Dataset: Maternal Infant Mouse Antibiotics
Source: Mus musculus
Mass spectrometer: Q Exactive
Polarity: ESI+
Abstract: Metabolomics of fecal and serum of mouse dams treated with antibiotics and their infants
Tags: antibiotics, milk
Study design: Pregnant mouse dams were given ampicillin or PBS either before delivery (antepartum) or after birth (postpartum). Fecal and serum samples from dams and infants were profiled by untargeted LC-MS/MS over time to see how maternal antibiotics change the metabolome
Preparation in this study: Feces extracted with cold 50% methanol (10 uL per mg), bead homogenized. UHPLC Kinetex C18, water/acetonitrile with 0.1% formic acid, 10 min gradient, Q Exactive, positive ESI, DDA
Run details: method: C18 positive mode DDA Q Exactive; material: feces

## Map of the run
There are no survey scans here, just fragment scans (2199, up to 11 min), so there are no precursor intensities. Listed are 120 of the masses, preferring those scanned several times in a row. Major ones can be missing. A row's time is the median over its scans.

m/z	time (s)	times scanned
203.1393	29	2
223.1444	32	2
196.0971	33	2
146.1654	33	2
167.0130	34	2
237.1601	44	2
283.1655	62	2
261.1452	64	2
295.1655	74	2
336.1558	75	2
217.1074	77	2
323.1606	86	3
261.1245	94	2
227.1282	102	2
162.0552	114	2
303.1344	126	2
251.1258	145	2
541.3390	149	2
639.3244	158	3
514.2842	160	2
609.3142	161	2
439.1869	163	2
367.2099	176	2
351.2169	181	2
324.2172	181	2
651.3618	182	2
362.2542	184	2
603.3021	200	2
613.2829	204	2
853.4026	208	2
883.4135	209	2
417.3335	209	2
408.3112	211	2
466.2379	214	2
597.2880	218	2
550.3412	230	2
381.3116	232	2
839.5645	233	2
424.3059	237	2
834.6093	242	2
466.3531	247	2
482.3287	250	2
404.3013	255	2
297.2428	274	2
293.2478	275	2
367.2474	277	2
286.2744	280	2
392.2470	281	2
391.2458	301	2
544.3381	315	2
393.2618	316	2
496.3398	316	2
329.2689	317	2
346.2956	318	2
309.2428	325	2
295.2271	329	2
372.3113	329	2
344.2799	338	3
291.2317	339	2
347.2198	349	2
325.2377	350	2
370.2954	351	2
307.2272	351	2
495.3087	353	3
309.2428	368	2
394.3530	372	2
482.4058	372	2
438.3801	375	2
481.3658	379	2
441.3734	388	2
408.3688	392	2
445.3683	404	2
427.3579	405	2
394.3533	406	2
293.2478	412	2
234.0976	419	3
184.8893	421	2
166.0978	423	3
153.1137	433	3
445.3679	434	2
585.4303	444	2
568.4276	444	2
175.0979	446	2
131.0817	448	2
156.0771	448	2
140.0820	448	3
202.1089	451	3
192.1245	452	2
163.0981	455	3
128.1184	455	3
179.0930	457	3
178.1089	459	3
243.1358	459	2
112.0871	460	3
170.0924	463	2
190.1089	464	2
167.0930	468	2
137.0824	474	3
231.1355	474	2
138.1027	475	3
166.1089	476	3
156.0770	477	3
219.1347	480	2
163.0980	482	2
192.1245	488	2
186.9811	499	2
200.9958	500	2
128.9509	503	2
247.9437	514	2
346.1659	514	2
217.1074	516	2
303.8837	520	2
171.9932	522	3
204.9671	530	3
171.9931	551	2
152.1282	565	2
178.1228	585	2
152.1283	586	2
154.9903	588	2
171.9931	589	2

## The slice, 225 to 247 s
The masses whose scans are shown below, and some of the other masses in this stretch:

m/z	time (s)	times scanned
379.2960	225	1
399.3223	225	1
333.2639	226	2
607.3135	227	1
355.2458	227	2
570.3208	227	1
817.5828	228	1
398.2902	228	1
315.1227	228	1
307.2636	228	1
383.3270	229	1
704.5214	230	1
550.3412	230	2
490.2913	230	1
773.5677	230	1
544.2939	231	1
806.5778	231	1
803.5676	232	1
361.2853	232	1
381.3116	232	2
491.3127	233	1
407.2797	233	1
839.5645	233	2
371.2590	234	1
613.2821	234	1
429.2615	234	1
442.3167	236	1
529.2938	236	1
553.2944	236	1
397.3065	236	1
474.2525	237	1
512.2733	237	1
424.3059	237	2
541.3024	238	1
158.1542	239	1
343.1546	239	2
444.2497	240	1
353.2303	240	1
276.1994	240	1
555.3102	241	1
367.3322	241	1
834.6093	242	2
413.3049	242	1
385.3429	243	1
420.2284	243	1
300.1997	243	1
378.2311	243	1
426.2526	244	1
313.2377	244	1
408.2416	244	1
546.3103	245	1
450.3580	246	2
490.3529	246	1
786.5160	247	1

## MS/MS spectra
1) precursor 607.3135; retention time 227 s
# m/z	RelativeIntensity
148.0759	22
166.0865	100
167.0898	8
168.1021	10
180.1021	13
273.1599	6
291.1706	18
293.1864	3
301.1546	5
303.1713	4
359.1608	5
Ion C33H43N4O7+, likely [M+H]+ of C33H42N4O7; structure open. Likely class: Tetrapyrroles and derivatives.
Fragment ions:
  m/z 148.0759 C9H10NO+
  m/z 166.0865 C9H12NO2+
  m/z 168.1021 C9H14NO2+
  m/z 180.1021 C10H14NO2+
  m/z 273.1599 C16H21N2O2+
  m/z 291.1706 C16H23N2O3+
  m/z 301.1546 C17H21N2O3+
  m/z 303.1713 C17H23N2O3+
  m/z 359.1608 C19H23N2O5+

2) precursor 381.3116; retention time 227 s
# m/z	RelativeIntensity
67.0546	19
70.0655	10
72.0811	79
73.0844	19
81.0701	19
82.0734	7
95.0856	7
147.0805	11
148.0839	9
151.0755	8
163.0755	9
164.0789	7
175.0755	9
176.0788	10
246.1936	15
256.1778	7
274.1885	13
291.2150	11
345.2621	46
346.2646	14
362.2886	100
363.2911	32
The ion is C22H41N2O3+. A better scan would help confirm this. Much of the strong signal is not assigned to this ion.

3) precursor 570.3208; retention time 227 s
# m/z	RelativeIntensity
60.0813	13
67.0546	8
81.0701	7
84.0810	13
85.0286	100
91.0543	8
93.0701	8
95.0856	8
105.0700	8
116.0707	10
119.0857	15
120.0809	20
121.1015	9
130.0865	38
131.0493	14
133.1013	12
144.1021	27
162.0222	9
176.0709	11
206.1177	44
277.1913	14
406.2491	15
Fragments with one fitting formula: 144.1021 C7H14NO2+, 133.1013 C10H13+, 130.0865 C6H12NO2+, 120.0809 C8H10N+, 119.0857 C9H11+, 116.0707 C5H10NO2+, 105.0700 C8H9+, 95.0856 C7H11+, 93.0701 C7H9+, 91.0543 C7H7+, 85.0286 C4H5O2+, 84.0810 C5H10N+, 81.0701 C6H9+, 67.0546 C5H7+, 60.0813 C3H10N+. Ranked ion formulas (unconfirmed): C28H48N3O7S+, score 0.44.

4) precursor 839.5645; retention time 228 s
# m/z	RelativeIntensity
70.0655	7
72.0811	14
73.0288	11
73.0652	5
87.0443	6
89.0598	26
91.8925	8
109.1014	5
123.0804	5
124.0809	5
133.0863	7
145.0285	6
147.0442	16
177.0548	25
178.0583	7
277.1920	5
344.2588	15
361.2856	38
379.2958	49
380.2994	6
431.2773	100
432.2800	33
Best ion formula, uncertain: C48H80NaO10+. This ion alone may not settle the call.
Fragment ions:
  m/z 73.0288 C3H5O2+
  m/z 73.0652 C4H9O+
  m/z 87.0443 C4H7O2+
  m/z 109.1014 C8H13+
  m/z 123.0804 C8H11O+
  m/z 145.0285 C9H5O2+
  m/z 147.0442 C9H7O2+
  m/z 177.0548 C10H9O3+
  m/z 431.2773 C24H40NaO5+

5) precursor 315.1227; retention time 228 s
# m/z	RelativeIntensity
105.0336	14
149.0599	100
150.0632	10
[M+H]+ of C18H18O5, probably Diethylene glycol dibenzoate, O=C(OCCOCCOC(=O)c1ccccc1)c1ccccc1.
Fragment ions:
  m/z 105.0336 C7H5O+ benzoyl
  m/z 149.0599 C9H9O2+
Possible structures for C18H18O5 [M+H]+ (probability):
  0.84 Diethylene glycol dibenzoate, O=C(OCCOCCOC(=O)c1ccccc1)c1ccccc1
  0.16 none of these

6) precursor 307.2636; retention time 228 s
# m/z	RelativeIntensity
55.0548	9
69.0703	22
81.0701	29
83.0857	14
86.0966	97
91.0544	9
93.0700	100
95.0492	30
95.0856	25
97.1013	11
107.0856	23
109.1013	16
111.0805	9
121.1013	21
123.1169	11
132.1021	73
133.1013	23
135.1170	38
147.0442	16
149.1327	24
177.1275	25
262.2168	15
Fragments with one fitting formula: 149.1327 C11H17+, 135.1170 C10H15+, 133.1013 C10H13+, 123.1169 C9H15+, 111.0805 C7H11O+, 109.1013 C8H13+, 107.0856 C8H11+, 97.1013 C7H13+, 95.0856 C7H11+, 95.0492 C6H7O+, 93.0700 C7H9+, 91.0544 C7H7+, 86.0966 C5H12N+, 83.0857 C6H11+, 81.0701 C6H9+, 69.0703 C5H9+, 55.0548 C4H7+.

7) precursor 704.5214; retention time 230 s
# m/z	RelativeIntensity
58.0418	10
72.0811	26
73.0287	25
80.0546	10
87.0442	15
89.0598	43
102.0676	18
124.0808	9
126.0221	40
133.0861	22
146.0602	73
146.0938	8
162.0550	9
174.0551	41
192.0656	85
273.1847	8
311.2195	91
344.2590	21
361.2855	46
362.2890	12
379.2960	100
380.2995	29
Fragments with one fitting formula: 133.0861 C6H13O3+, 89.0598 C4H9O2+, 87.0442 C4H7O2+, 73.0287 C3H5O2+, 72.0811 C4H10N+.

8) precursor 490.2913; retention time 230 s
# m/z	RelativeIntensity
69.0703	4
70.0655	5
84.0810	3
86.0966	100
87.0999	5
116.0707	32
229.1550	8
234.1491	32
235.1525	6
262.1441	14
Best ion formula, uncertain: C26H40N3O6+. Likely class: Carboxylic acids and derivatives.
Fragment ions:
  m/z 69.0703 C5H9+
  m/z 70.0655 C4H8N+
  m/z 86.0966 C5H12N+
  m/z 116.0707 C5H10NO2+
  m/z 229.1550 C11H21N2O3+
  m/z 234.1491 C14H20NO2+
  m/z 262.1441 C15H20NO3+

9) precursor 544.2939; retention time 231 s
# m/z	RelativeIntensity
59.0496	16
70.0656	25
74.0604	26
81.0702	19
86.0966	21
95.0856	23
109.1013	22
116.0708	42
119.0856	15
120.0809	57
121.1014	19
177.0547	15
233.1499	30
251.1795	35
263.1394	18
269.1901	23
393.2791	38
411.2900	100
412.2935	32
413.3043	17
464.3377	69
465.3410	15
Best ion formula, uncertain: C27H46NO8S+. This ion alone may not settle the call.
Fragment ions:
  m/z 59.0496 C3H7O+
  m/z 70.0656 C4H8N+
  m/z 74.0604 C3H8NO+
  m/z 81.0702 C6H9+
  m/z 86.0966 C5H12N+
  m/z 95.0856 C7H11+
  m/z 109.1013 C8H13+
  m/z 116.0708 C5H10NO2+
  m/z 119.0856 C9H11+
  m/z 120.0809 C8H10N+
  m/z 177.0547 C10H9O3+
  m/z 251.1795 C19H23+
  m/z 269.1901 C19H25O+
  m/z 464.3377 C27H46NO5+

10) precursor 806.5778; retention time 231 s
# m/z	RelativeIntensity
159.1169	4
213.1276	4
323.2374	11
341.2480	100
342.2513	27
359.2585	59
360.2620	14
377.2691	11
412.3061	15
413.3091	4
[2M+NH4]+ of C23H38O5; probably Norcholic acid, CC(CC(=O)O)C1CCC2C3C(O)CC4CC(O)CCC4(C)C3CC(O)C12C or a near isomer. Likely class: Steroids and steroid derivatives. This ion alone may not settle the call.
Fragment ions:
  m/z 323.2374 C23H31O+
  m/z 341.2480 C23H33O2+
  m/z 359.2585 C23H35O3+
  m/z 377.2691 C23H37O4+
  m/z 412.3061 C23H42NO5+

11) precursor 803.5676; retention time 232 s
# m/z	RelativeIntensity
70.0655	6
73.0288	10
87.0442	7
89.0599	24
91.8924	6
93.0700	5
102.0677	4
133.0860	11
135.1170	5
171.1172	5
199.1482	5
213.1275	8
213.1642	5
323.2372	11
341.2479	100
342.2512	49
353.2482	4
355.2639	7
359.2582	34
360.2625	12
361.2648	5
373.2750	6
Fragments with one fitting formula: 171.1172 C13H15+, 133.0860 C6H13O3+, 89.0599 C4H9O2+, 87.0442 C4H7O2+, 73.0288 C3H5O2+, 70.0655 C4H8N+.

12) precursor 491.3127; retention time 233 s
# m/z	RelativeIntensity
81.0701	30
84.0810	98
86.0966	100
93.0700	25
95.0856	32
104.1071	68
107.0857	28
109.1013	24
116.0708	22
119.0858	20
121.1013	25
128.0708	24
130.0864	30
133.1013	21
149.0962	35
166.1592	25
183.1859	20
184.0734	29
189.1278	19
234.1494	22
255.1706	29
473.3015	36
Best ion formula, uncertain: C27H43N2O6+. A better scan would help confirm this.
Fragment ions:
  m/z 81.0701 C6H9+
  m/z 84.0810 C5H10N+
  m/z 86.0966 C5H12N+
  m/z 93.0700 C7H9+
  m/z 95.0856 C7H11+
  m/z 104.1071 C5H14NO+
  m/z 107.0857 C8H11+
  m/z 109.1013 C8H13+
  m/z 116.0708 C5H10NO2+
  m/z 119.0858 C9H11+
  m/z 128.0708 C6H10NO2+
  m/z 130.0864 C6H12NO2+
  m/z 133.1013 C10H13+
  m/z 149.0962 C10H13O+
  m/z 166.1592 C11H20N+
  m/z 183.1859 C11H23N2+
  m/z 189.1278 C13H17O+
  m/z 234.1494 C14H20NO2+
  m/z 255.1706 C13H23N2O3+
  m/z 473.3015 C27H41N2O5+

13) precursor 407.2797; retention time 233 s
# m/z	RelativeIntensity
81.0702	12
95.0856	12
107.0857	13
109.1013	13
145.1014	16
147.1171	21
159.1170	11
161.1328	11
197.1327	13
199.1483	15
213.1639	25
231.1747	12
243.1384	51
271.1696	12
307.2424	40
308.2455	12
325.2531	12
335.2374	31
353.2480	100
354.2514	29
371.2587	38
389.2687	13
Level 2: 3-alpha-7-beta-12-keto | C24H38O5 | [M+H]+ | CC(CCC(=O)O)C1CCC2C3C(O)CC4CC(O)CCC4(C)C3CC(=O)C12C.
Fragment ions:
  m/z 81.0702 C6H9+
  m/z 95.0856 C7H11+
  m/z 107.0857 C8H11+
  m/z 109.1013 C8H13+
  m/z 145.1014 C11H13+
  m/z 147.1171 C11H15+
  m/z 159.1170 C12H15+
  m/z 161.1328 C12H17+
  m/z 197.1327 C15H17+
  m/z 199.1483 C15H19+
  m/z 213.1639 C16H21+
  m/z 231.1747 C16H23O+
  m/z 307.2424 C23H31+
  m/z 325.2531 C23H33O+
  m/z 335.2374 C24H31O+
  m/z 353.2480 C24H33O2+
  m/z 371.2587 C24H35O3+
  m/z 389.2687 C24H37O4+

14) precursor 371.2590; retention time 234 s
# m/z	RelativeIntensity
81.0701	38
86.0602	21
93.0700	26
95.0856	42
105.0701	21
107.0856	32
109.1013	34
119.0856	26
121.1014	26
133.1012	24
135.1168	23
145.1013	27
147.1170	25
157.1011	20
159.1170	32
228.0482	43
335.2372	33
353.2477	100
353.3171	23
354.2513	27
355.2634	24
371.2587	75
Appears at about the same time as scan 13, and together they fit one molecule, C24H38O5, as [M+H]+ there and [M+H-2H2O]+ here. Without that clue: Neutral losses: H2O to 353.2477, 2 H2O to 335.2372. Fragments with one fitting formula: 159.1170 C12H15+, 157.1011 C12H13+, 147.1170 C11H15+, 145.1013 C11H13+, 135.1168 C10H15+, 133.1012 C10H13+, 119.0856 C9H11+, 109.1013 C8H13+, 107.0856 C8H11+, 105.0701 C8H9+, 95.0856 C7H11+, 93.0700 C7H9+, 86.0602 C4H8NO+, 81.0701 C6H9+.

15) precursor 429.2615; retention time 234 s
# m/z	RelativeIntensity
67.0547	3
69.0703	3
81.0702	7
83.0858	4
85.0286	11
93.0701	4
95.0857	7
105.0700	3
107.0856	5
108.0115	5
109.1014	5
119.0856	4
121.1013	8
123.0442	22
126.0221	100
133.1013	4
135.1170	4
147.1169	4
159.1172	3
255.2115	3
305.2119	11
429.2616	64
Appears at about the same time as scan 13, and together they fit one molecule, C24H38O5, as [M+H]+ there and [M+Na]+ here. That would make the ion C24H38NaO5+.

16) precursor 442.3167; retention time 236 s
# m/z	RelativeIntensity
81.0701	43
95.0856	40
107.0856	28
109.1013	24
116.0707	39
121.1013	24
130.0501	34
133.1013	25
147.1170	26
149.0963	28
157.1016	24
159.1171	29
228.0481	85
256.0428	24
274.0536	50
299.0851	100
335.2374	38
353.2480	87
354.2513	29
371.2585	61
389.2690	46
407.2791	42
Best ion formula, uncertain: C24H44NO6+. Likely class: Steroids and steroid derivatives.
Fragment ions:
  m/z 81.0701 C6H9+
  m/z 95.0856 C7H11+
  m/z 107.0856 C8H11+
  m/z 109.1013 C8H13+
  m/z 133.1013 C10H13+
  m/z 147.1170 C11H15+
  m/z 149.0963 C10H13O+
  m/z 157.1016 C12H13+
  m/z 159.1171 C12H15+
  m/z 353.2480 C24H33O2+
  m/z 371.2585 C24H35O3+
  m/z 389.2690 C24H37O4+
  m/z 407.2791 C24H39O5+

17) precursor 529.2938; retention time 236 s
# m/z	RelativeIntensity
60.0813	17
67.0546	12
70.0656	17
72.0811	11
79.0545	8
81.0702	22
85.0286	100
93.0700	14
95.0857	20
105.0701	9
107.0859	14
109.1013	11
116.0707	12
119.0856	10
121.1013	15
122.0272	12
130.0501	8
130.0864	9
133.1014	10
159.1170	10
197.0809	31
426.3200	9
Fragments with one fitting formula: 159.1170 C12H15+, 133.1014 C10H13+, 130.0864 C6H12NO2+, 130.0501 C5H8NO3+, 119.0856 C9H11+, 116.0707 C5H10NO2+, 109.1013 C8H13+, 107.0859 C8H11+, 105.0701 C8H9+, 95.0857 C7H11+, 93.0700 C7H9+, 85.0286 C4H5O2+, 81.0702 C6H9+, 79.0545 C6H7+, 72.0811 C4H10N+, 70.0656 C4H8N+, 67.0546 C5H7+, 60.0813 C3H10N+. Ranked ion formulas (unconfirmed): C26H45N2O7S+, score 0.17.

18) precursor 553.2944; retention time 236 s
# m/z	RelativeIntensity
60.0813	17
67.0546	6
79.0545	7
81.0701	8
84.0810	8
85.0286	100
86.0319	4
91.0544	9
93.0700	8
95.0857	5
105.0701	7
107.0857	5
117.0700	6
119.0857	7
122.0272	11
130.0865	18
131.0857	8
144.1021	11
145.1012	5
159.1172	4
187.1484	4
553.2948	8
Ranked ion formulas (unconfirmed): C28H45N2O7S+, score 0.53. Under C28H45N2O7S+: assigned ions: 187.1484 C14H19+, 145.1012 C11H13+, 144.1021 C7H14NO2+, 131.0857 C10H11+, 130.0865 C6H12NO2+, 122.0272 C3H8NO2S+, 119.0857 C9H11+, 117.0700 C9H9+, 107.0857 C8H11+, 105.0701 C8H9+, 95.0857 C7H11+, 93.0700 C7H9+, 91.0544 C7H7+, 85.0286 C4H5O2+, 84.0810 C5H10N+, 81.0701 C6H9+, 79.0545 C6H7+, 67.0546 C5H7+, 60.0813 C3H10N+.

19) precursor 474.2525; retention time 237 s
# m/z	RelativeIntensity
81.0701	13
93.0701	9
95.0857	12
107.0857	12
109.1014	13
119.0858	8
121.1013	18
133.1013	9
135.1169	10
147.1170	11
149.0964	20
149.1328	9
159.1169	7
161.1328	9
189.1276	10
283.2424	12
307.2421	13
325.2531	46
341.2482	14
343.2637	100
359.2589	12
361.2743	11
Fragments with one fitting formula: 161.1328 C12H17+, 159.1169 C12H15+, 149.1328 C11H17+, 149.0964 C10H13O+, 147.1170 C11H15+, 135.1169 C10H15+, 133.1013 C10H13+, 119.0858 C9H11+, 109.1014 C8H13+, 107.0857 C8H11+, 95.0857 C7H11+, 93.0701 C7H9+, 81.0701 C6H9+. Ranked ion formulas (unconfirmed): C26H37ClN3O3+, score 0.09.

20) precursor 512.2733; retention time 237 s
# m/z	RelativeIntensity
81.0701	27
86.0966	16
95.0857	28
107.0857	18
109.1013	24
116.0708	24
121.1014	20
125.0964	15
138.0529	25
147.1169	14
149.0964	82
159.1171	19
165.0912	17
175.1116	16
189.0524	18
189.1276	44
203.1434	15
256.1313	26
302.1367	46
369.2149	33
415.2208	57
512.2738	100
Ion C26H39N3NaO6+, likely [M+Na]+ of C26H39N3O6; structure open. This ion alone may not settle the call.
Fragment ions:
  m/z 81.0701 C6H9+
  m/z 86.0966 C5H12N+
  m/z 95.0857 C7H11+
  m/z 107.0857 C8H11+
  m/z 109.1013 C8H13+
  m/z 116.0708 C5H10NO2+
  m/z 125.0964 C8H13O+
  m/z 138.0529 C5H9NNaO2+
  m/z 147.1169 C11H15+
  m/z 149.0964 C10H13O+
  m/z 159.1171 C12H15+
  m/z 165.0912 C10H13O2+
  m/z 175.1116 C12H15O+
  m/z 189.0524 C9H10NaO3+
  m/z 189.1276 C13H17O+
  m/z 203.1434 C14H19O+
  m/z 256.1313 C14H19NNaO2+
  m/z 302.1367 C15H21NNaO4+
  m/z 369.2149 C20H30N2NaO3+
  m/z 415.2208 C21H32N2NaO5+
  m/z 512.2738 C26H39N3NaO6+ (precursor)

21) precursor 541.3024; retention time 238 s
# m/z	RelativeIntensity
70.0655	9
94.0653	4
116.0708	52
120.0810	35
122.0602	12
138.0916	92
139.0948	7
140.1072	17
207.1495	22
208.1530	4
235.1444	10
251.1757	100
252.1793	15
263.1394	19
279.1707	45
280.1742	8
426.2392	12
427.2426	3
Ion C29H41N4O6+, likely [M+H]+ of C29H40N4O6; structure open.
Fragment ions:
  m/z 70.0655 C4H8N+
  m/z 116.0708 C5H10NO2+
  m/z 120.0810 C8H10N+
  m/z 122.0602 C7H8NO+
  m/z 138.0916 C8H12NO+
  m/z 140.1072 C8H14NO+
  m/z 207.1495 C12H19N2O+
  m/z 235.1444 C13H19N2O2+
  m/z 251.1757 C14H23N2O2+
  m/z 263.1394 C14H19N2O3+
  m/z 279.1707 C15H23N2O3+
  m/z 426.2392 C24H32N3O4+

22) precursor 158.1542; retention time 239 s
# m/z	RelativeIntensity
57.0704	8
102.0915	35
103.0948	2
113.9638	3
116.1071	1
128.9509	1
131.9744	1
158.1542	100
The ion is C9H20NO+. A better scan would help confirm this.
Fragment ions:
  m/z 57.0704 C4H9+
  m/z 102.0915 C5H12NO+
  m/z 158.1542 C9H20NO+ (precursor)

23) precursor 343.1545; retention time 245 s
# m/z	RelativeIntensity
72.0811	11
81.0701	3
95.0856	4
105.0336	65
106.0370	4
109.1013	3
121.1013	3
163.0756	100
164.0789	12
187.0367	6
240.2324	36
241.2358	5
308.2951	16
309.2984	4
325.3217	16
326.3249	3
[M+H]+ of C20H22O5; probably Di(propylene glycol) dibenzoate, CC(COCC(C)OC(=O)c1ccccc1)OC(=O)c1ccccc1 or a near isomer. A better scan would help confirm this.
Fragment ions:
  m/z 95.0856 C7H11+
  m/z 105.0336 C7H5O+
  m/z 163.0756 C10H11O2+
Possible structures for C20H22O5 [M+H]+ (probability):
  0.42 Di(propylene glycol) dibenzoate, CC(COCC(C)OC(=O)c1ccccc1)OC(=O)c1ccccc1
  0.16 2-(2-benzoyloxypropoxy)propyl benzoate, CC(COC(=O)c1ccccc1)OCC(C)OC(=O)c1ccccc1
  0.10 3-(3-benzoyloxypropoxy)propyl benzoate, O=C(OCCCOCCCOC(=O)c1ccccc1)c1ccccc1
  0.07 1-(1-benzoyloxypropoxy)propyl benzoate, CCC(OC(=O)c1ccccc1)OC(CC)OC(=O)c1ccccc1
  0.05 2-(1-benzoyloxypropan-2-yloxy)propyl benzoate, CC(COC(=O)c1ccccc1)OC(C)COC(=O)c1ccccc1
  0.20 none of these

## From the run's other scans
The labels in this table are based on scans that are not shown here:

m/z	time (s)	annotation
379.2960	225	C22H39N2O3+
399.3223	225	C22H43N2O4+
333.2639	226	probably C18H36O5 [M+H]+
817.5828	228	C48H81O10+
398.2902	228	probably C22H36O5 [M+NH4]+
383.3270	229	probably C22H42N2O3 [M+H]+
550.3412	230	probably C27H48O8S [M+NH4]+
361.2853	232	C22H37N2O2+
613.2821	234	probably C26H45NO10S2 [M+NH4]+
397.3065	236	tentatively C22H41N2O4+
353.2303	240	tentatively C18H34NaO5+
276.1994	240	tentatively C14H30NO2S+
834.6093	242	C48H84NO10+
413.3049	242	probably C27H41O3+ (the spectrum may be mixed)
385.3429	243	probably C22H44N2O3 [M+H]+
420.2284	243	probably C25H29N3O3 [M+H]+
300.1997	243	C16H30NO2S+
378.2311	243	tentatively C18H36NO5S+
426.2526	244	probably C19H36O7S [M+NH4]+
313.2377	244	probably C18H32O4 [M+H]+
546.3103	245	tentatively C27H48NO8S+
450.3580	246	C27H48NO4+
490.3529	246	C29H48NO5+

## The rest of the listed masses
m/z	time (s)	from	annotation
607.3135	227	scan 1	probably C33H42N4O7 [M+H]+
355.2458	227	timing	probably [M+Na]+ of the molecule that gives 333.2639 (C18H36O5)
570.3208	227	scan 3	unlabelled
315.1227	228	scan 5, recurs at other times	likely Diethylene glycol dibenzoate, C18H18O5 [M+H]+, usually a lab contaminant (perhaps background, or a peak's tail)
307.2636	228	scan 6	unlabelled
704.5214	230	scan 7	unlabelled
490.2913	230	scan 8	tentatively C26H40N3O6+
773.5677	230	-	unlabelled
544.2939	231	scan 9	tentatively C27H46NO8S+
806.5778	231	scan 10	likely Norcholic acid or an isomer, C23H38O5 [2M+NH4]+
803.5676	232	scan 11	unlabelled
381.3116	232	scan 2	probably C22H41N2O3+ (the spectrum may be mixed)
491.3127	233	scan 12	tentatively C27H43N2O6+
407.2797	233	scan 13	putatively 3-alpha-7-beta-12-keto, C24H38O5 [M+H]+
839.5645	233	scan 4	tentatively C48H80NaO10+
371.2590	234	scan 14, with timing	probably [M+H-2H2O]+ of the molecule that gives 407.2797 (putatively 3-alpha-7-beta-12-keto)
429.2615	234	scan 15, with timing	probably [M+Na]+ of the molecule that gives 407.2797 (putatively 3-alpha-7-beta-12-keto)
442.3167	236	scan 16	tentatively C24H44NO6+
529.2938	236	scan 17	unlabelled
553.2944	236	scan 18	unlabelled
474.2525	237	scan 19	unlabelled
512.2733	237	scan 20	probably C26H39N3O6 [M+Na]+
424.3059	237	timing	probably [M+NH4]+ of the molecule that gives 407.2797 (putatively 3-alpha-7-beta-12-keto)
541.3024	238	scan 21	probably C29H40N4O6 [M+H]+
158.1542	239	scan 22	probably C9H20NO+
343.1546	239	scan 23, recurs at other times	likely Di(propylene glycol) dibenzoate or an isomer, C20H22O5 [M+H]+, usually a lab contaminant (perhaps background, or a peak's tail)
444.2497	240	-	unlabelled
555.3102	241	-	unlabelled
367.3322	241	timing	probably [M+H-H2O]+ of the molecule that gives 385.3429 (C22H44N2O3)
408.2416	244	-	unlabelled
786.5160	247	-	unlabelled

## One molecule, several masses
- At 226 s, 2 masses probably come from one molecule, C18H36O5: 333.2639 [M+H]+ and 355.2458 [M+Na]+.
- At 233 s, 4 masses probably come from one molecule, putatively 3-alpha-7-beta-12-keto (C24H38O5): 407.2797 [M+H]+, 429.2615 [M+Na]+, 424.3059 [M+NH4]+ and 371.2590 [M+H-2H2O]+.
- At 243 s, 2 masses probably come from one molecule, C22H44N2O3: 385.3429 [M+H]+ and 367.3322 [M+H-H2O]+.